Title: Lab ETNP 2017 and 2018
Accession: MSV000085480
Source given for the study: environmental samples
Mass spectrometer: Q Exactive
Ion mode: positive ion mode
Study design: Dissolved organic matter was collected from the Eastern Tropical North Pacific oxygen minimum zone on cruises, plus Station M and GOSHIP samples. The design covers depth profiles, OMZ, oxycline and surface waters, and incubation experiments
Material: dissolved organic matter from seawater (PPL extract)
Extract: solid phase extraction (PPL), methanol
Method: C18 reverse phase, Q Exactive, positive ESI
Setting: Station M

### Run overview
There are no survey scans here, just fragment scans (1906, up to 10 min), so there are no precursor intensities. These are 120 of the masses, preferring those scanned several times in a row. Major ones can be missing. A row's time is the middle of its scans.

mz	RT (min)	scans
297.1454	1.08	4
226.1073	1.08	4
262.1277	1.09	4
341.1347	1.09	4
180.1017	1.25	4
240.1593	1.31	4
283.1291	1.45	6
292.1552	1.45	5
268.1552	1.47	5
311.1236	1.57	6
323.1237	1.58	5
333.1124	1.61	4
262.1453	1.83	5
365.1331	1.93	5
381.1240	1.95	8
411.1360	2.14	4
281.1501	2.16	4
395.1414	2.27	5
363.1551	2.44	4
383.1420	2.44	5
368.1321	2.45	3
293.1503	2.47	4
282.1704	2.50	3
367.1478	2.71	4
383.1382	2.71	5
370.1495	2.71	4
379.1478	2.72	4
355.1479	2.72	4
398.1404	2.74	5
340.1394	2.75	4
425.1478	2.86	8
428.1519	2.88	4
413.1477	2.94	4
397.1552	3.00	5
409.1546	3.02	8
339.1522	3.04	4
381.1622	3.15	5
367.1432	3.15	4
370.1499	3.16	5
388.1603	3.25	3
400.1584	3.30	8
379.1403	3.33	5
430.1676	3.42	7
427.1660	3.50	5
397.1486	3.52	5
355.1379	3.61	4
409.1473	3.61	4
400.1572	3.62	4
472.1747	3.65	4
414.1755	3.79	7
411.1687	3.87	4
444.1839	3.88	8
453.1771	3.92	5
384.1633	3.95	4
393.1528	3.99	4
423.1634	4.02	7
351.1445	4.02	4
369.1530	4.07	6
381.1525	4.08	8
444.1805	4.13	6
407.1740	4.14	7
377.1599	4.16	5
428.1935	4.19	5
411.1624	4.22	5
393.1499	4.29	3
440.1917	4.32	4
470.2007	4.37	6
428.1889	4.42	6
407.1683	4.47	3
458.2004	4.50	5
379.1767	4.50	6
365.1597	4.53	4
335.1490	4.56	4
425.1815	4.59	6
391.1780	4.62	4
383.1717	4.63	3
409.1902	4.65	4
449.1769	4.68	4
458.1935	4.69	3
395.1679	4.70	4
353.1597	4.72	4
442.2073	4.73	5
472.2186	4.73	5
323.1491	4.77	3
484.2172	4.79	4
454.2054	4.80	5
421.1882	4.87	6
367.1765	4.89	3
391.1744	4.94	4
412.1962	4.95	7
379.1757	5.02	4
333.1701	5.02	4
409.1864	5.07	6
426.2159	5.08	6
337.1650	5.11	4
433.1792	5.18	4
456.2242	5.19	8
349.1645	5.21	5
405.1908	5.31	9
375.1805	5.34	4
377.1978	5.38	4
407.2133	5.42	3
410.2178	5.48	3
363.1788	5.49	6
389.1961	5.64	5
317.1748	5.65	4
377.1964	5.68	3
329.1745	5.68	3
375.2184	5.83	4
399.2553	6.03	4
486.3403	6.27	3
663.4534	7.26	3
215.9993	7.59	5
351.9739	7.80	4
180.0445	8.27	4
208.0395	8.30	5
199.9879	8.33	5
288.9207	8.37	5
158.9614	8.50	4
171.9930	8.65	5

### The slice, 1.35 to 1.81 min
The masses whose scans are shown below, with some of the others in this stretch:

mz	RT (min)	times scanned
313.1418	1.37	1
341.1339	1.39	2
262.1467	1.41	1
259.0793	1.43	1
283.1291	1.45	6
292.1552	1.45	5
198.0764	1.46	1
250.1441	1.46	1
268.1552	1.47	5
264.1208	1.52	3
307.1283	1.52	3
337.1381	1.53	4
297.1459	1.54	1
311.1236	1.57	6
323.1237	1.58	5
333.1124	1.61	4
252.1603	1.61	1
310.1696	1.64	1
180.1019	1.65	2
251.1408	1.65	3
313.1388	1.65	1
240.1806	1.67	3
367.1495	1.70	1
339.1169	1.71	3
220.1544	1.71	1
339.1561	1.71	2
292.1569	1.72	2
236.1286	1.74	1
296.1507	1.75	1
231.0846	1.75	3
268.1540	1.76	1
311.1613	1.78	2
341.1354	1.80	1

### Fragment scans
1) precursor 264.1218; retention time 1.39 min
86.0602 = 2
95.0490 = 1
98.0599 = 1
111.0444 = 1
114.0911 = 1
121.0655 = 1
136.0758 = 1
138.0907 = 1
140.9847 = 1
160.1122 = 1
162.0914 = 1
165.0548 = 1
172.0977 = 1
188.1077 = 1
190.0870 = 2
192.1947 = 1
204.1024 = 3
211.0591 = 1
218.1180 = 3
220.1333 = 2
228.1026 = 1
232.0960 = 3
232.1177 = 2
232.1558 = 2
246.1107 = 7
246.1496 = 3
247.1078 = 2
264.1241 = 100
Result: Best ion formula, uncertain: C14H18NO4+. A better scan would help confirm this.
Peaks:
86.0602 C4H8NO+
95.0490 C6H7O+
98.0599 C5H8NO+
111.0444 C6H7O2+
114.0911 C6H12NO+
121.0655 C8H9O+
136.0758 C8H10NO+
138.0907 C8H12NO+
160.1122 C11H14N+
162.0914 C10H12NO+
165.0548 C9H9O3+ (loss of C5H9NO)
172.0977 C8H14NO3+ (loss of C6H4O)
188.1077 C12H14NO+ (loss of C2H4O3)
190.0870 C11H12NO2+ (loss of C3H6O2)
204.1024 C12H14NO2+ (loss of C2H4O2)
218.1180 C13H16NO2+ (loss of CH2O2)
220.1333 C13H18NO2+ (loss of CO2)
228.1026 C14H14NO2+ (loss of 2 H2O)
232.0960 C13H14NO3+ (loss of CH4O)
264.1241 C14H18NO4+ (precursor)

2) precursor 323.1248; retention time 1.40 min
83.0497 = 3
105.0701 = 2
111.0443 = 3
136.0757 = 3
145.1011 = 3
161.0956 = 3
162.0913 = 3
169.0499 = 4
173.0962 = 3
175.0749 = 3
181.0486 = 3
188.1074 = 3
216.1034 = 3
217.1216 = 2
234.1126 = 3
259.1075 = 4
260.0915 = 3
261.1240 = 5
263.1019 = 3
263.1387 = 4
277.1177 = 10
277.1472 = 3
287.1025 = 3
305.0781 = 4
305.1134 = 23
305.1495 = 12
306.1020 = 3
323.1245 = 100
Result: Composition C15H19N2O6+; not identified further. A better scan would help confirm this.
Peaks:
83.0497 C5H7O+
105.0701 C8H9+
111.0443 C6H7O2+
136.0757 C8H10NO+
145.1011 C11H13+
161.0956 C11H13O+
162.0913 C10H12NO+
169.0499 C8H9O4+
173.0962 C12H13O+
175.0749 C11H11O2+
188.1074 C12H14NO+
217.1216 C14H17O2+
234.1126 C13H16NO3+ (loss of C2H3NO3)
259.1075 C14H15N2O3+ (loss of CH2O2 + H2O)
260.0915 C14H14NO4+ (loss of CH5NO2)
261.1240 C14H17N2O3+ (loss of CH2O3)
263.1019 C13H15N2O4+ (loss of C2H4O2)
277.1177 C14H17N2O4+ (loss of CH2O2)
287.1025 C15H15N2O4+ (loss of 2 H2O)
305.1134 C15H17N2O5+ (loss of H2O)
323.1245 C15H19N2O6+ (precursor)

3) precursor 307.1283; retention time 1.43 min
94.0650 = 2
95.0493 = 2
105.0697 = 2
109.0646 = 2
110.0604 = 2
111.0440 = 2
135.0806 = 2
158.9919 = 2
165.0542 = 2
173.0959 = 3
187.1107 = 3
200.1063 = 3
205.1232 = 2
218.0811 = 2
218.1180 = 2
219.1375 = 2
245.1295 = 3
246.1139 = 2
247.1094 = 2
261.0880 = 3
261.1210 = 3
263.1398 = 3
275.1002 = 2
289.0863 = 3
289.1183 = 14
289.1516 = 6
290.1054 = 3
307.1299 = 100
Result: Best ion formula, uncertain: C15H19N2O5+.
Peaks:
94.0650 C6H8N+
95.0493 C6H7O+
105.0697 C8H9+
109.0646 C7H9O+
110.0604 C6H8NO+
111.0440 C6H7O2+
135.0806 C9H11O+
165.0542 C9H9O3+
173.0959 C12H13O+
200.1063 C13H14NO+
205.1232 C13H17O2+
218.0811 C12H12NO3+ (loss of C3H7NO2)
218.1180 C13H16NO2+ (loss of C2H3NO3)
219.1375 C14H19O2+ (loss of CN2O3)
245.1295 C14H17N2O2+ (loss of CH2O3)
261.0880 C13H13N2O4+ (loss of C2H6O)
263.1398 C14H19N2O3+ (loss of CO2)
289.1183 C15H17N2O4+ (loss of H2O)
307.1299 C15H19N2O5+ (precursor)
Ranked candidates for C15H18N2O5 [M+H]+:
COc1ccc(CCN2C(=O)NC(CCC(=O)O)C2=O)cc1, p=10%
CC(C)(C)c1cc(N2C(=O)CCNC2=O)cc(C(=O)O)c1O, p=4%
other, p=86%

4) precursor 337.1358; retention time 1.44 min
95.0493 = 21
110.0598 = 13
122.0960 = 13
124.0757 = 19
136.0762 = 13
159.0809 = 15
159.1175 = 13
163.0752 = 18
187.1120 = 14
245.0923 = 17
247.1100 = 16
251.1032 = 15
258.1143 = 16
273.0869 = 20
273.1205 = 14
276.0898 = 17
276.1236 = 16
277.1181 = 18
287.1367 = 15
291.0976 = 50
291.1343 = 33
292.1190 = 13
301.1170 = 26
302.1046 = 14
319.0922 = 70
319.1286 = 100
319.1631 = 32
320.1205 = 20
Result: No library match. No formula scored well. Precursor loses CH2O2 + H2O to 273.1205. Fragments with one fitting formula: 159.1175 C12H15+, 136.0762 C8H10NO+, 124.0757 C7H10NO+, 122.0960 C8H12N+, 95.0493 C6H7O+.

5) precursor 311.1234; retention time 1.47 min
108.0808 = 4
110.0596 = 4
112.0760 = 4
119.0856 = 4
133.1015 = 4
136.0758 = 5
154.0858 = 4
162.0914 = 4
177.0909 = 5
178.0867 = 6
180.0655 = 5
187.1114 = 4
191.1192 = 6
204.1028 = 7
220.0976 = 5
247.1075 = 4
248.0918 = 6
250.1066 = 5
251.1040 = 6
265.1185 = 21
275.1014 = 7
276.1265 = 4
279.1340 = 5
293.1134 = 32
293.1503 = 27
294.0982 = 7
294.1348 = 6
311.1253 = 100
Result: Likely formula C14H18N2O6 ([M+H]+, ion C14H19N2O6+).
Peaks:
108.0808 C7H10N+
110.0596 C6H8NO+
112.0760 C6H10NO+
119.0856 C9H11+
133.1015 C10H13+
136.0758 C8H10NO+
154.0858 C8H12NO2+
162.0914 C10H12NO+
177.0909 C11H13O2+
178.0867 C10H12NO2+
180.0655 C9H10NO3+
187.1114 C13H15O+
204.1028 C12H14NO2+
220.0976 C12H14NO3+ (loss of C2H5NO3)
247.1075 C13H15N2O3+ (loss of CH2O2 + H2O)
248.0918 C13H14NO4+ (loss of CH5NO2)
250.1066 C13H16NO4+ (loss of CH3NO2)
251.1040 C12H15N2O4+ (loss of C2H4O2)
265.1185 C13H17N2O4+ (loss of CH2O2)
293.1134 C14H17N2O5+ (loss of H2O)
294.0982 C14H16NO6+ (loss of NH3)
311.1253 C14H19N2O6+ (precursor)

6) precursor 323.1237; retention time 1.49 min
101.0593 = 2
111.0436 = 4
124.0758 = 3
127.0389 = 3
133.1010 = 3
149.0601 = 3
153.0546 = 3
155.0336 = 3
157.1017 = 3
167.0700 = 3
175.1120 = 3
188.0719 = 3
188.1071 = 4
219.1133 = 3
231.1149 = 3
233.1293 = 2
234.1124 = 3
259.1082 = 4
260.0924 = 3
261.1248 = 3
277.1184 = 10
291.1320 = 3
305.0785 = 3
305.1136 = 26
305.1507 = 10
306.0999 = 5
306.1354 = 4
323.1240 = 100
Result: Composition C15H19N2O6+; not identified further.
Peaks:
101.0593 C5H9O2+
111.0436 C6H7O2+
124.0758 C7H10NO+
127.0389 C6H7O3+
133.1010 C10H13+
149.0601 C9H9O2+
153.0546 C8H9O3+
155.0336 C7H7O4+
157.1017 C12H13+
167.0700 C9H11O3+
175.1120 C12H15O+
188.1071 C12H14NO+
219.1133 C12H15N2O2+
233.1293 C13H17N2O2+ (loss of C2H2O4)
234.1124 C13H16NO3+ (loss of C2H3NO3)
259.1082 C14H15N2O3+ (loss of CH2O2 + H2O)
260.0924 C14H14NO4+ (loss of CH5NO2)
261.1248 C14H17N2O3+ (loss of CH2O3)
277.1184 C14H17N2O4+ (loss of CH2O2)
305.1136 C15H17N2O5+ (loss of H2O)
323.1240 C15H19N2O6+ (precursor)

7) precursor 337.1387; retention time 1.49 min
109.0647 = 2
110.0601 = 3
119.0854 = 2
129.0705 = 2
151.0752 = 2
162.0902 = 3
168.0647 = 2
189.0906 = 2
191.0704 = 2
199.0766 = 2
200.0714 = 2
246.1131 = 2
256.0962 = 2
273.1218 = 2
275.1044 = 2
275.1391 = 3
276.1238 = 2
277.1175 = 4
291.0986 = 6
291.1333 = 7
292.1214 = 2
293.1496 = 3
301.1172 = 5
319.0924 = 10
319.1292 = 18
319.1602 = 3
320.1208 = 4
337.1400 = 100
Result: Best ion formula, uncertain: C16H21N2O6+.
Peaks:
109.0647 C7H9O+
110.0601 C6H8NO+
119.0854 C9H11+
129.0705 C10H9+
151.0752 C9H11O2+
168.0647 C8H10NO3+
189.0906 C12H13O2+
191.0704 C11H11O3+
200.0714 C12H10NO2+
246.1131 C14H16NO3+ (loss of C2H5NO3)
256.0962 C15H14NO3+
273.1218 C12H19NO6+•
275.1391 C15H19N2O3+ (loss of CH2O3)
276.1238 C15H18NO4+ (loss of CH3NO2)
277.1175 C14H17N2O4+ (loss of C2H4O2)
291.0986 C14H15N2O5+ (loss of C2H6O)
291.1333 C15H19N2O4+ (loss of CH2O2)
293.1496 C15H21N2O4+ (loss of CO2)
301.1172 C16H17N2O4+ (loss of 2 H2O)
319.1292 C16H19N2O5+ (loss of H2O)
337.1400 C16H21N2O6+ (precursor)

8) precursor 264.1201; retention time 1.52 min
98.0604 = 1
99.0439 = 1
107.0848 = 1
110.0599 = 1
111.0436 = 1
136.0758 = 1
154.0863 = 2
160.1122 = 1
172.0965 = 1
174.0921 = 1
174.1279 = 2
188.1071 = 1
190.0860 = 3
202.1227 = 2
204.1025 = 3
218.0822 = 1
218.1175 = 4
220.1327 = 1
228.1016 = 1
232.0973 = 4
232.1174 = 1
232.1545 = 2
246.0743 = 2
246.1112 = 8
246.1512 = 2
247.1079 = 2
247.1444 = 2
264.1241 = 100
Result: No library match. No formula scored well. Fragments with one fitting formula: 154.0863 C8H12NO2+, 136.0758 C8H10NO+, 107.0848 C8H11+, 98.0604 C5H8NO+.

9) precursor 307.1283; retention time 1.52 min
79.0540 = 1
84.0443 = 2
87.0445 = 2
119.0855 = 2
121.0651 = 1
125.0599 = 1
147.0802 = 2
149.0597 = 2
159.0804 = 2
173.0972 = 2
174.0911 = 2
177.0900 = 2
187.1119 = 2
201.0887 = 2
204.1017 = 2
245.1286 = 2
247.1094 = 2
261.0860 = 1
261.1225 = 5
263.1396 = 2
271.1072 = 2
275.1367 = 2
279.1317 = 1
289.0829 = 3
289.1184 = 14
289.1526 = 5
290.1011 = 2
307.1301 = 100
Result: Best ion formula, uncertain: C15H19N2O5+.
Peaks:
79.0540 C6H7+
84.0443 C4H6NO+
87.0445 C4H7O2+
119.0855 C9H11+
121.0651 C8H9O+
125.0599 C7H9O2+
147.0802 C10H11O+
149.0597 C9H9O2+
159.0804 C11H11O+
174.0911 C11H12NO+
187.1119 C13H15O+
204.1017 C12H14NO2+
245.1286 C14H17N2O2+ (loss of CH2O3)
261.0860 C13H13N2O4+ (loss of C2H6O)
261.1225 C14H17N2O3+ (loss of CH2O2)
263.1396 C14H19N2O3+ (loss of CO2)
271.1072 C15H15N2O3+ (loss of 2 H2O)
289.1184 C15H17N2O4+ (loss of H2O)
290.1011 C15H16NO5+ (loss of NH3)
307.1301 C15H19N2O5+ (precursor)

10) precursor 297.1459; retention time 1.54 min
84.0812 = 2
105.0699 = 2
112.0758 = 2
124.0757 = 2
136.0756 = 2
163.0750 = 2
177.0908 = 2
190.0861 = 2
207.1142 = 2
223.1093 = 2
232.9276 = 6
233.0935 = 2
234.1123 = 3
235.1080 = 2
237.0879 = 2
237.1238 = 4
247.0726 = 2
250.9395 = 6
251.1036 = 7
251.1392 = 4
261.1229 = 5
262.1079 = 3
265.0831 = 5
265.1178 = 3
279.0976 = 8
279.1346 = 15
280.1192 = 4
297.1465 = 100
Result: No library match. No formula scored well. Precursor loses NH3 to 280.1192, H2O to 279.1346, C2H6O to 251.1036, C2H4O2 to 237.1238. Fragments with one fitting formula: 124.0757 C7H10NO+, 112.0758 C6H10NO+, 105.0699 C8H9+, 84.0812 C5H10N+.

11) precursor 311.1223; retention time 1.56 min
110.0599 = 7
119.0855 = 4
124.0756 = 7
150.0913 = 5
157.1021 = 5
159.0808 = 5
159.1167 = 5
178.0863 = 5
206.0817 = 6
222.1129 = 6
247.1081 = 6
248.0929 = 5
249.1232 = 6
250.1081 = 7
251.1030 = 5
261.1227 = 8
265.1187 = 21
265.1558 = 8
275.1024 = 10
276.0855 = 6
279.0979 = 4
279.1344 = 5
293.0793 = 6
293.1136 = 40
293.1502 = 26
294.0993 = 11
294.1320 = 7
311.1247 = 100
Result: Best ion formula, uncertain: C14H19N2O6+. A better scan would help confirm this.
Peaks:
110.0599 C6H8NO+
119.0855 C9H11+
124.0756 C7H10NO+
150.0913 C9H12NO+
157.1021 C12H13+
159.0808 C11H11O+
159.1167 C12H15+
178.0863 C10H12NO2+
206.0817 C11H12NO3+
222.1129 C12H16NO3+ (loss of C2H3NO3)
247.1081 C13H15N2O3+ (loss of CH2O2 + H2O)
248.0929 C13H14NO4+ (loss of CH5NO2)
249.1232 C13H17N2O3+ (loss of CH2O3)
250.1081 C13H16NO4+ (loss of CH3NO2)
251.1030 C12H15N2O4+ (loss of C2H4O2)
265.1187 C13H17N2O4+ (loss of CH2O2)
275.1024 C14H15N2O4+ (loss of 2 H2O)
276.0855 C14H14NO5+ (loss of H2O + NH3)
279.0979 C13H15N2O5+ (loss of CH4O)
293.1136 C14H17N2O5+ (loss of H2O)
311.1247 C14H19N2O6+ (precursor)

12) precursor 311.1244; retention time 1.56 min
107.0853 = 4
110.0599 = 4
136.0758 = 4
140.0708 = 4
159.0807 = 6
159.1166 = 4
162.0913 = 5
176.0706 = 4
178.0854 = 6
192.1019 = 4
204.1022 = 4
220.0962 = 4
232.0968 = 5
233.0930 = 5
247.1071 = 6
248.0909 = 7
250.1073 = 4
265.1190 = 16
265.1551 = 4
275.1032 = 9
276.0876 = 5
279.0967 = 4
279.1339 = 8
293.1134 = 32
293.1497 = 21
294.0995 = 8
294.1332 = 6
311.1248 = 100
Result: Best ion formula, uncertain: C14H19N2O6+.
Peaks:
107.0853 C8H11+
110.0599 C6H8NO+
136.0758 C8H10NO+
140.0708 C7H10NO2+
159.0807 C11H11O+
159.1166 C12H15+
162.0913 C10H12NO+
176.0706 C10H10NO2+
192.1019 C11H14NO2+
204.1022 C12H14NO2+
220.0962 C12H14NO3+ (loss of C2H5NO3)
232.0968 C13H14NO3+ (loss of CH5NO3)
233.0930 C12H13N2O3+ (loss of C2H6O3)
247.1071 C13H15N2O3+ (loss of CH2O2 + H2O)
248.0909 C13H14NO4+ (loss of CH5NO2)
250.1073 C13H16NO4+ (loss of CH3NO2)
265.1190 C13H17N2O4+ (loss of CH2O2)
275.1032 C14H15N2O4+ (loss of 2 H2O)
276.0876 C14H14NO5+ (loss of H2O + NH3)
279.0967 C13H15N2O5+ (loss of CH4O)
293.1134 C14H17N2O5+ (loss of H2O)
311.1248 C14H19N2O6+ (precursor)

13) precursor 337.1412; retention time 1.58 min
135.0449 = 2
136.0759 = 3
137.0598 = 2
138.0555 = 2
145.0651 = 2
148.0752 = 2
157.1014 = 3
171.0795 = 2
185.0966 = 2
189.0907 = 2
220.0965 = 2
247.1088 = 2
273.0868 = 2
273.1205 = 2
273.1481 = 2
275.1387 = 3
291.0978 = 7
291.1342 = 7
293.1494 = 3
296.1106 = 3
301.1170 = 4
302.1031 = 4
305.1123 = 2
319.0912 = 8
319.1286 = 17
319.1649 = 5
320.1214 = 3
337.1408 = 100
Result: Likely formula C16H20N2O6 ([M+H]+, ion C16H21N2O6+).
Peaks:
135.0449 C8H7O2+
136.0759 C8H10NO+
137.0598 C8H9O2+
138.0555 C7H8NO2+
145.0651 C10H9O+
148.0752 C9H10NO+
157.1014 C12H13+
185.0966 C13H13O+
189.0907 C12H13O2+
220.0965 C12H14NO3+
247.1088 C13H15N2O3+ (loss of C3H6O3)
273.0868 C14H13N2O4+
273.1205 C12H19NO6+•
275.1387 C15H19N2O3+ (loss of CH2O3)
291.0978 C14H15N2O5+ (loss of C2H6O)
291.1342 C15H19N2O4+ (loss of CH2O2)
293.1494 C15H21N2O4+ (loss of CO2)
301.1170 C16H17N2O4+ (loss of 2 H2O)
302.1031 C16H16NO5+ (loss of H2O + NH3)
305.1123 C15H17N2O5+ (loss of CH4O)
319.1286 C16H19N2O5+ (loss of H2O)
337.1408 C16H21N2O6+ (precursor)

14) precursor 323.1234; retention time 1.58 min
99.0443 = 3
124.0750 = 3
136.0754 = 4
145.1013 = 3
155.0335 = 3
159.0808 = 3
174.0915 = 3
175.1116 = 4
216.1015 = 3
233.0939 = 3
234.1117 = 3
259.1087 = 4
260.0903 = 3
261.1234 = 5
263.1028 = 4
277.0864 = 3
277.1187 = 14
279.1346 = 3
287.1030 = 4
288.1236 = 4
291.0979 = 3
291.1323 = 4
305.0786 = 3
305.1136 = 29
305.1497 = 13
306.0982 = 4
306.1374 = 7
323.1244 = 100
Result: Composition C15H19N2O6+; not identified further. A better scan would help confirm this.
Peaks:
99.0443 C5H7O2+
124.0750 C7H10NO+
136.0754 C8H10NO+
145.1013 C11H13+
155.0335 C7H7O4+
159.0808 C11H11O+
174.0915 C11H12NO+
175.1116 C12H15O+
216.1015 C13H14NO2+
234.1117 C13H16NO3+ (loss of C2H3NO3)
259.1087 C14H15N2O3+ (loss of CH2O2 + H2O)
261.1234 C14H17N2O3+ (loss of CH2O3)
263.1028 C13H15N2O4+ (loss of C2H4O2)
277.1187 C14H17N2O4+ (loss of CH2O2)
279.1346 C14H19N2O4+ (loss of CO2)
287.1030 C15H15N2O4+ (loss of 2 H2O)
291.0979 C14H15N2O5+ (loss of CH4O)
305.1136 C15H17N2O5+ (loss of H2O)
306.0982 C15H16NO6+ (loss of NH3)
323.1244 C15H19N2O6+ (precursor)

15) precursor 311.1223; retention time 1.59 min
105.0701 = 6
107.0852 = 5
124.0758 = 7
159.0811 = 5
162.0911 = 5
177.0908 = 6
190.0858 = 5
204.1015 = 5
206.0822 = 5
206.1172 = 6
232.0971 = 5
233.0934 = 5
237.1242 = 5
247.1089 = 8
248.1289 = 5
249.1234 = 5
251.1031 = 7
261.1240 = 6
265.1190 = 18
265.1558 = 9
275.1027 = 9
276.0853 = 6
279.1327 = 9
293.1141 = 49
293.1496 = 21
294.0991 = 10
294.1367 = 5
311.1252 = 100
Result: Best ion formula, uncertain: C14H19N2O6+. A better scan would help confirm this.
Peaks:
105.0701 C8H9+
107.0852 C8H11+
124.0758 C7H10NO+
159.0811 C11H11O+
162.0911 C10H12NO+
177.0908 C11H13O2+
190.0858 C11H12NO2+
204.1015 C12H14NO2+
206.0822 C11H12NO3+
206.1172 C12H16NO2+
232.0971 C13H14NO3+ (loss of CH5NO3)
237.1242 C12H17N2O3+ (loss of C2H2O3)
247.1089 C13H15N2O3+ (loss of CH2O2 + H2O)
249.1234 C13H17N2O3+ (loss of CH2O3)
251.1031 C12H15N2O4+ (loss of C2H4O2)
265.1190 C13H17N2O4+ (loss of CH2O2)
275.1027 C14H15N2O4+ (loss of 2 H2O)
293.1141 C14H17N2O5+ (loss of H2O)
311.1252 C14H19N2O6+ (precursor)
Ranked candidates for C14H18N2O6 [M+H]+:
NC(=O)CCC(NC(Cc1ccc(O)cc1)C(=O)O)C(=O)O, p=11%
other, p=89%

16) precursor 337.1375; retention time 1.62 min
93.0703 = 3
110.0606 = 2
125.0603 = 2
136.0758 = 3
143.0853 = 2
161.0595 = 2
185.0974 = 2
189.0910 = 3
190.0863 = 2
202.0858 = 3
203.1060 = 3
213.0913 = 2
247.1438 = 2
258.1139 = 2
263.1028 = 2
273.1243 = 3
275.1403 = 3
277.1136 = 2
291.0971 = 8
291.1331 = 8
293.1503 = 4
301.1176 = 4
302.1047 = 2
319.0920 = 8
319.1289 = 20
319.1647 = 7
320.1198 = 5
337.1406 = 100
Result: Best ion formula, uncertain: C16H21N2O6+.
Peaks:
93.0703 C7H9+
110.0606 C6H8NO+
125.0603 C7H9O2+
136.0758 C8H10NO+
143.0853 C11H11+
161.0595 C10H9O2+
189.0910 C12H13O2+
190.0863 C11H12NO2+
202.0858 C12H12NO2+
203.1060 C13H15O2+
213.0913 C14H13O2+
247.1438 C14H19N2O2+ (loss of C2H2O4)
258.1139 C15H16NO3+ (loss of CH5NO3)
263.1028 C13H15N2O4+ (loss of C3H6O2)
273.1243 C15H17N2O3+ (loss of CH2O2 + H2O)
275.1403 C15H19N2O3+ (loss of CH2O3)
291.0971 C14H15N2O5+ (loss of C2H6O)
291.1331 C15H19N2O4+ (loss of CH2O2)
293.1503 C15H21N2O4+ (loss of CO2)
301.1176 C16H17N2O4+ (loss of 2 H2O)
319.1289 C16H19N2O5+ (loss of H2O)
337.1406 C16H21N2O6+ (precursor)

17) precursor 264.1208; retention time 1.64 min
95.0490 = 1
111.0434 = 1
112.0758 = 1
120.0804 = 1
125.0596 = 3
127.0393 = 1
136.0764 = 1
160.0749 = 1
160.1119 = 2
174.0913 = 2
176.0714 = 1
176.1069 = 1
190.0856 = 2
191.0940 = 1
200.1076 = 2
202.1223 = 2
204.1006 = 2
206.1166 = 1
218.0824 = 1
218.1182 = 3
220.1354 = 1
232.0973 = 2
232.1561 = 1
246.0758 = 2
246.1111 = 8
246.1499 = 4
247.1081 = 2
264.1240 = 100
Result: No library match. No formula scored well. Precursor loses H2O to 246.1111, C2H4O2 to 204.1006. Fragments with one fitting formula: 136.0764 C8H10NO+, 127.0393 C6H7O3+, 120.0804 C8H10N+, 112.0758 C6H10NO+.

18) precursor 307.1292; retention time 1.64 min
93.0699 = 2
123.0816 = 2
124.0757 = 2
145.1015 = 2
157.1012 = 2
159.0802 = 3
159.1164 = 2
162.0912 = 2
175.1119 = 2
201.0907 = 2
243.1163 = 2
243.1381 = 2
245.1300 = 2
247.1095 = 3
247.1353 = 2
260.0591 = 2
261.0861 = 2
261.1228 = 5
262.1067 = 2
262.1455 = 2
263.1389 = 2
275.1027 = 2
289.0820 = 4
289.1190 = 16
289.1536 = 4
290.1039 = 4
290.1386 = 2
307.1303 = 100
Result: Best ion formula, uncertain: C15H19N2O5+.
Peaks:
93.0699 C7H9+
124.0757 C7H10NO+
145.1015 C11H13+
157.1012 C12H13+
159.0802 C11H11O+
159.1164 C12H15+
162.0912 C10H12NO+
175.1119 C12H15O+
201.0907 C13H13O2+
261.0861 C13H13N2O4+ (loss of C2H6O)
261.1228 C14H17N2O3+ (loss of CH2O2)
262.1067 C14H16NO4+ (loss of CH3NO)
263.1389 C14H19N2O3+ (loss of CO2)
275.1027 C14H15N2O4+ (loss of CH4O)
289.1190 C15H17N2O4+ (loss of H2O)
290.1039 C15H16NO5+ (loss of NH3)
307.1303 C15H19N2O5+ (precursor)

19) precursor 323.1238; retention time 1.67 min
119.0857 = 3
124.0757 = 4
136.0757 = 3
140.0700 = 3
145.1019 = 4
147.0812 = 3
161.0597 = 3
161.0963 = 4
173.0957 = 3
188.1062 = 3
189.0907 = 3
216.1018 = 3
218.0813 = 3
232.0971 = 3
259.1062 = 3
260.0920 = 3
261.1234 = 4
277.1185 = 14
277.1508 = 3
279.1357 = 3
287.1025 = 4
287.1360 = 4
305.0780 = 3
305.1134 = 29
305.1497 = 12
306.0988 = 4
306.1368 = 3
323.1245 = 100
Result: Composition C15H19N2O6+; not identified further. A better scan would help confirm this.
Peaks:
119.0857 C9H11+
124.0757 C7H10NO+
136.0757 C8H10NO+
140.0700 C7H10NO2+
145.1019 C11H13+
147.0812 C10H11O+
161.0597 C10H9O2+
161.0963 C11H13O+
173.0957 C12H13O+
188.1062 C12H14NO+
189.0907 C12H13O2+
216.1018 C13H14NO2+
218.0813 C12H12NO3+
232.0971 C13H14NO3+ (loss of C2H5NO3)
259.1062 C11H17NO6+•
260.0920 C14H14NO4+ (loss of CH5NO2)
261.1234 C14H17N2O3+ (loss of CH2O3)
277.1185 C14H17N2O4+ (loss of CH2O2)
287.1025 C15H15N2O4+ (loss of 2 H2O)
305.1134 C15H17N2O5+ (loss of H2O)
306.0988 C15H16NO6+ (loss of NH3)
323.1245 C15H19N2O6+ (precursor)

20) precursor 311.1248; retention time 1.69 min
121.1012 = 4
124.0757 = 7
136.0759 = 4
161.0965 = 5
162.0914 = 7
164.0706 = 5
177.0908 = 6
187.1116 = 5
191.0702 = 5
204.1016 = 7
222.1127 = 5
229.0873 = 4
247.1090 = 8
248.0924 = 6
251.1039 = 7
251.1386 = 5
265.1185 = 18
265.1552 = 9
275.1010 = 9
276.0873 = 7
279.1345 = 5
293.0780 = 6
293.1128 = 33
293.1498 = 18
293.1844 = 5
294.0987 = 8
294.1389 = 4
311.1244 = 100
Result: Likely formula C14H18N2O6 ([M+H]+, ion C14H19N2O6+). A better scan would help confirm this.
Peaks:
121.1012 C9H13+
124.0757 C7H10NO+
136.0759 C8H10NO+
161.0965 C11H13O+
162.0914 C10H12NO+
164.0706 C9H10NO2+
177.0908 C11H13O2+
187.1116 C13H15O+
191.0702 C11H11O3+
204.1016 C12H14NO2+
222.1127 C12H16NO3+ (loss of C2H3NO3)
247.1090 C13H15N2O3+ (loss of CH2O2 + H2O)
248.0924 C13H14NO4+ (loss of CH5NO2)
251.1039 C12H15N2O4+ (loss of C2H4O2)
265.1185 C13H17N2O4+ (loss of CH2O2)
276.0873 C14H14NO5+ (loss of H2O + NH3)
293.1128 C14H17N2O5+ (loss of H2O)
294.0987 C14H16NO6+ (loss of NH3)
311.1244 C14H19N2O6+ (precursor)
Ranked candidates for C14H18N2O6 [M+H]+:
NC(=O)CCC(NC(Cc1ccc(O)cc1)C(=O)O)C(=O)O, p=14%
other, p=86%

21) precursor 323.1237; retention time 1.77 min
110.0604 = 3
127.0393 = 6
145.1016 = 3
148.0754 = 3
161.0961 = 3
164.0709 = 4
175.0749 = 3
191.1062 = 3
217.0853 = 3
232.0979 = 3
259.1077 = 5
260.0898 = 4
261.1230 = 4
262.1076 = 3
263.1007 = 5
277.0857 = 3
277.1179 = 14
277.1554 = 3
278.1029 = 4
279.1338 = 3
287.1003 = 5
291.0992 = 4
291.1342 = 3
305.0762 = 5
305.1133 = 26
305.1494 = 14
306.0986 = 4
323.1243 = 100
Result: Likely formula C15H18N2O6 ([M+H]+, ion C15H19N2O6+).
Peaks:
110.0604 C6H8NO+
127.0393 C6H7O3+
145.1016 C11H13+
148.0754 C9H10NO+
161.0961 C11H13O+
164.0709 C9H10NO2+
175.0749 C11H11O2+
191.1062 C12H15O2+
217.0853 C13H13O3+
232.0979 C13H14NO3+ (loss of C2H5NO3)
259.1077 C14H15N2O3+ (loss of CH2O2 + H2O)
261.1230 C14H17N2O3+ (loss of CH2O3)
262.1076 C14H16NO4+ (loss of CH3NO2)
277.1179 C14H17N2O4+ (loss of CH2O2)
278.1029 C14H16NO5+ (loss of CH3NO)
279.1338 C14H19N2O4+ (loss of CO2)
291.0992 C14H15N2O5+ (loss of CH4O)
305.1133 C15H17N2O5+ (loss of H2O)
306.0986 C15H16NO6+ (loss of NH3)
323.1243 C15H19N2O6+ (precursor)

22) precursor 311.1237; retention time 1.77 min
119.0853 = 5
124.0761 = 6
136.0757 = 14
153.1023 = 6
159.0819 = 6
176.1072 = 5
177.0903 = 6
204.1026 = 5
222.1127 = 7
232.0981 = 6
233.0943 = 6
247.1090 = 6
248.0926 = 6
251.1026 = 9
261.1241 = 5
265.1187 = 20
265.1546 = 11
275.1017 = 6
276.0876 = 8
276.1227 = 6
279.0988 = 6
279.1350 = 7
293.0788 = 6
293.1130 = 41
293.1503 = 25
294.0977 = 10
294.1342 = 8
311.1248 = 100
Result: Tentatively NC(=O)CCC(NC(Cc1ccc(O)cc1)C(=O)O)C(=O)O or a related isomer (C14H18N2O6, [M+H]+). Likely class: Carboxylic acids and derivatives.
Peaks:
119.0853 C9H11+
124.0761 C7H10NO+
136.0757 C8H10NO+
153.1023 C8H13N2O+
176.1072 C11H14NO+
177.0903 C11H13O2+
204.1026 C12H14NO2+
222.1127 C12H16NO3+ (loss of C2H3NO3)
232.0981 C13H14NO3+ (loss of CH5NO3)
247.1090 C13H15N2O3+ (loss of CH2O2 + H2O)
248.0926 C13H14NO4+ (loss of CH5NO2)
251.1026 C12H15N2O4+ (loss of C2H4O2)
265.1187 C13H17N2O4+ (loss of CH2O2)
275.1017 C14H15N2O4+ (loss of 2 H2O)
276.0876 C14H14NO5+ (loss of H2O + NH3)
279.0988 C13H15N2O5+ (loss of CH4O)
293.1130 C14H17N2O5+ (loss of H2O)
294.0977 C14H16NO6+ (loss of NH3)
311.1248 C14H19N2O6+ (precursor)
Ranked candidates for C14H18N2O6 [M+H]+:
NC(=O)CCC(NC(Cc1ccc(O)cc1)C(=O)O)C(=O)O, p=16%
other, p=84%

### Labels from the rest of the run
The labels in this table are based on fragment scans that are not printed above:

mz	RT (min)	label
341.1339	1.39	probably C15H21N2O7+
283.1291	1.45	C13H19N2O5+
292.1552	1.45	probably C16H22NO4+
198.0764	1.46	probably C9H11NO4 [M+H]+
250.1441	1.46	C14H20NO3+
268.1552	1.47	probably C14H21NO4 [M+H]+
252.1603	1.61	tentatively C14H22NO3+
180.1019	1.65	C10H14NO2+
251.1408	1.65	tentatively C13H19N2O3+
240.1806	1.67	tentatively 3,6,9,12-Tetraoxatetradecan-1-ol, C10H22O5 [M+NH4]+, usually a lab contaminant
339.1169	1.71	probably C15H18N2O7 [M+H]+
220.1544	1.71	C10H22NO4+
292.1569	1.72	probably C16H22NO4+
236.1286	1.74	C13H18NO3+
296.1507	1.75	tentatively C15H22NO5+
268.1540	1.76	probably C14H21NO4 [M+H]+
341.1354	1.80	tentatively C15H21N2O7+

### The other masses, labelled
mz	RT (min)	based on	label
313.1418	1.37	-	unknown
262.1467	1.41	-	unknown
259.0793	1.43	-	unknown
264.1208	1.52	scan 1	tentatively C14H18NO4+
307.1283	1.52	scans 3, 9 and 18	tentatively C15H19N2O5+
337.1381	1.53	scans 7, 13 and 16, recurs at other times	probably C16H20N2O6 [M+H]+ (perhaps background, or a peak's tail)
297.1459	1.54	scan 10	unknown
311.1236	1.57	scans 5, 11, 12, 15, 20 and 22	tentatively NC(=O)CCC(NC(Cc1ccc(O)cc1)C(=O)O)C(=O)O or an isomer, C14H18N2O6 [M+H]+
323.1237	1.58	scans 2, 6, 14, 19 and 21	probably C15H18N2O6 [M+H]+
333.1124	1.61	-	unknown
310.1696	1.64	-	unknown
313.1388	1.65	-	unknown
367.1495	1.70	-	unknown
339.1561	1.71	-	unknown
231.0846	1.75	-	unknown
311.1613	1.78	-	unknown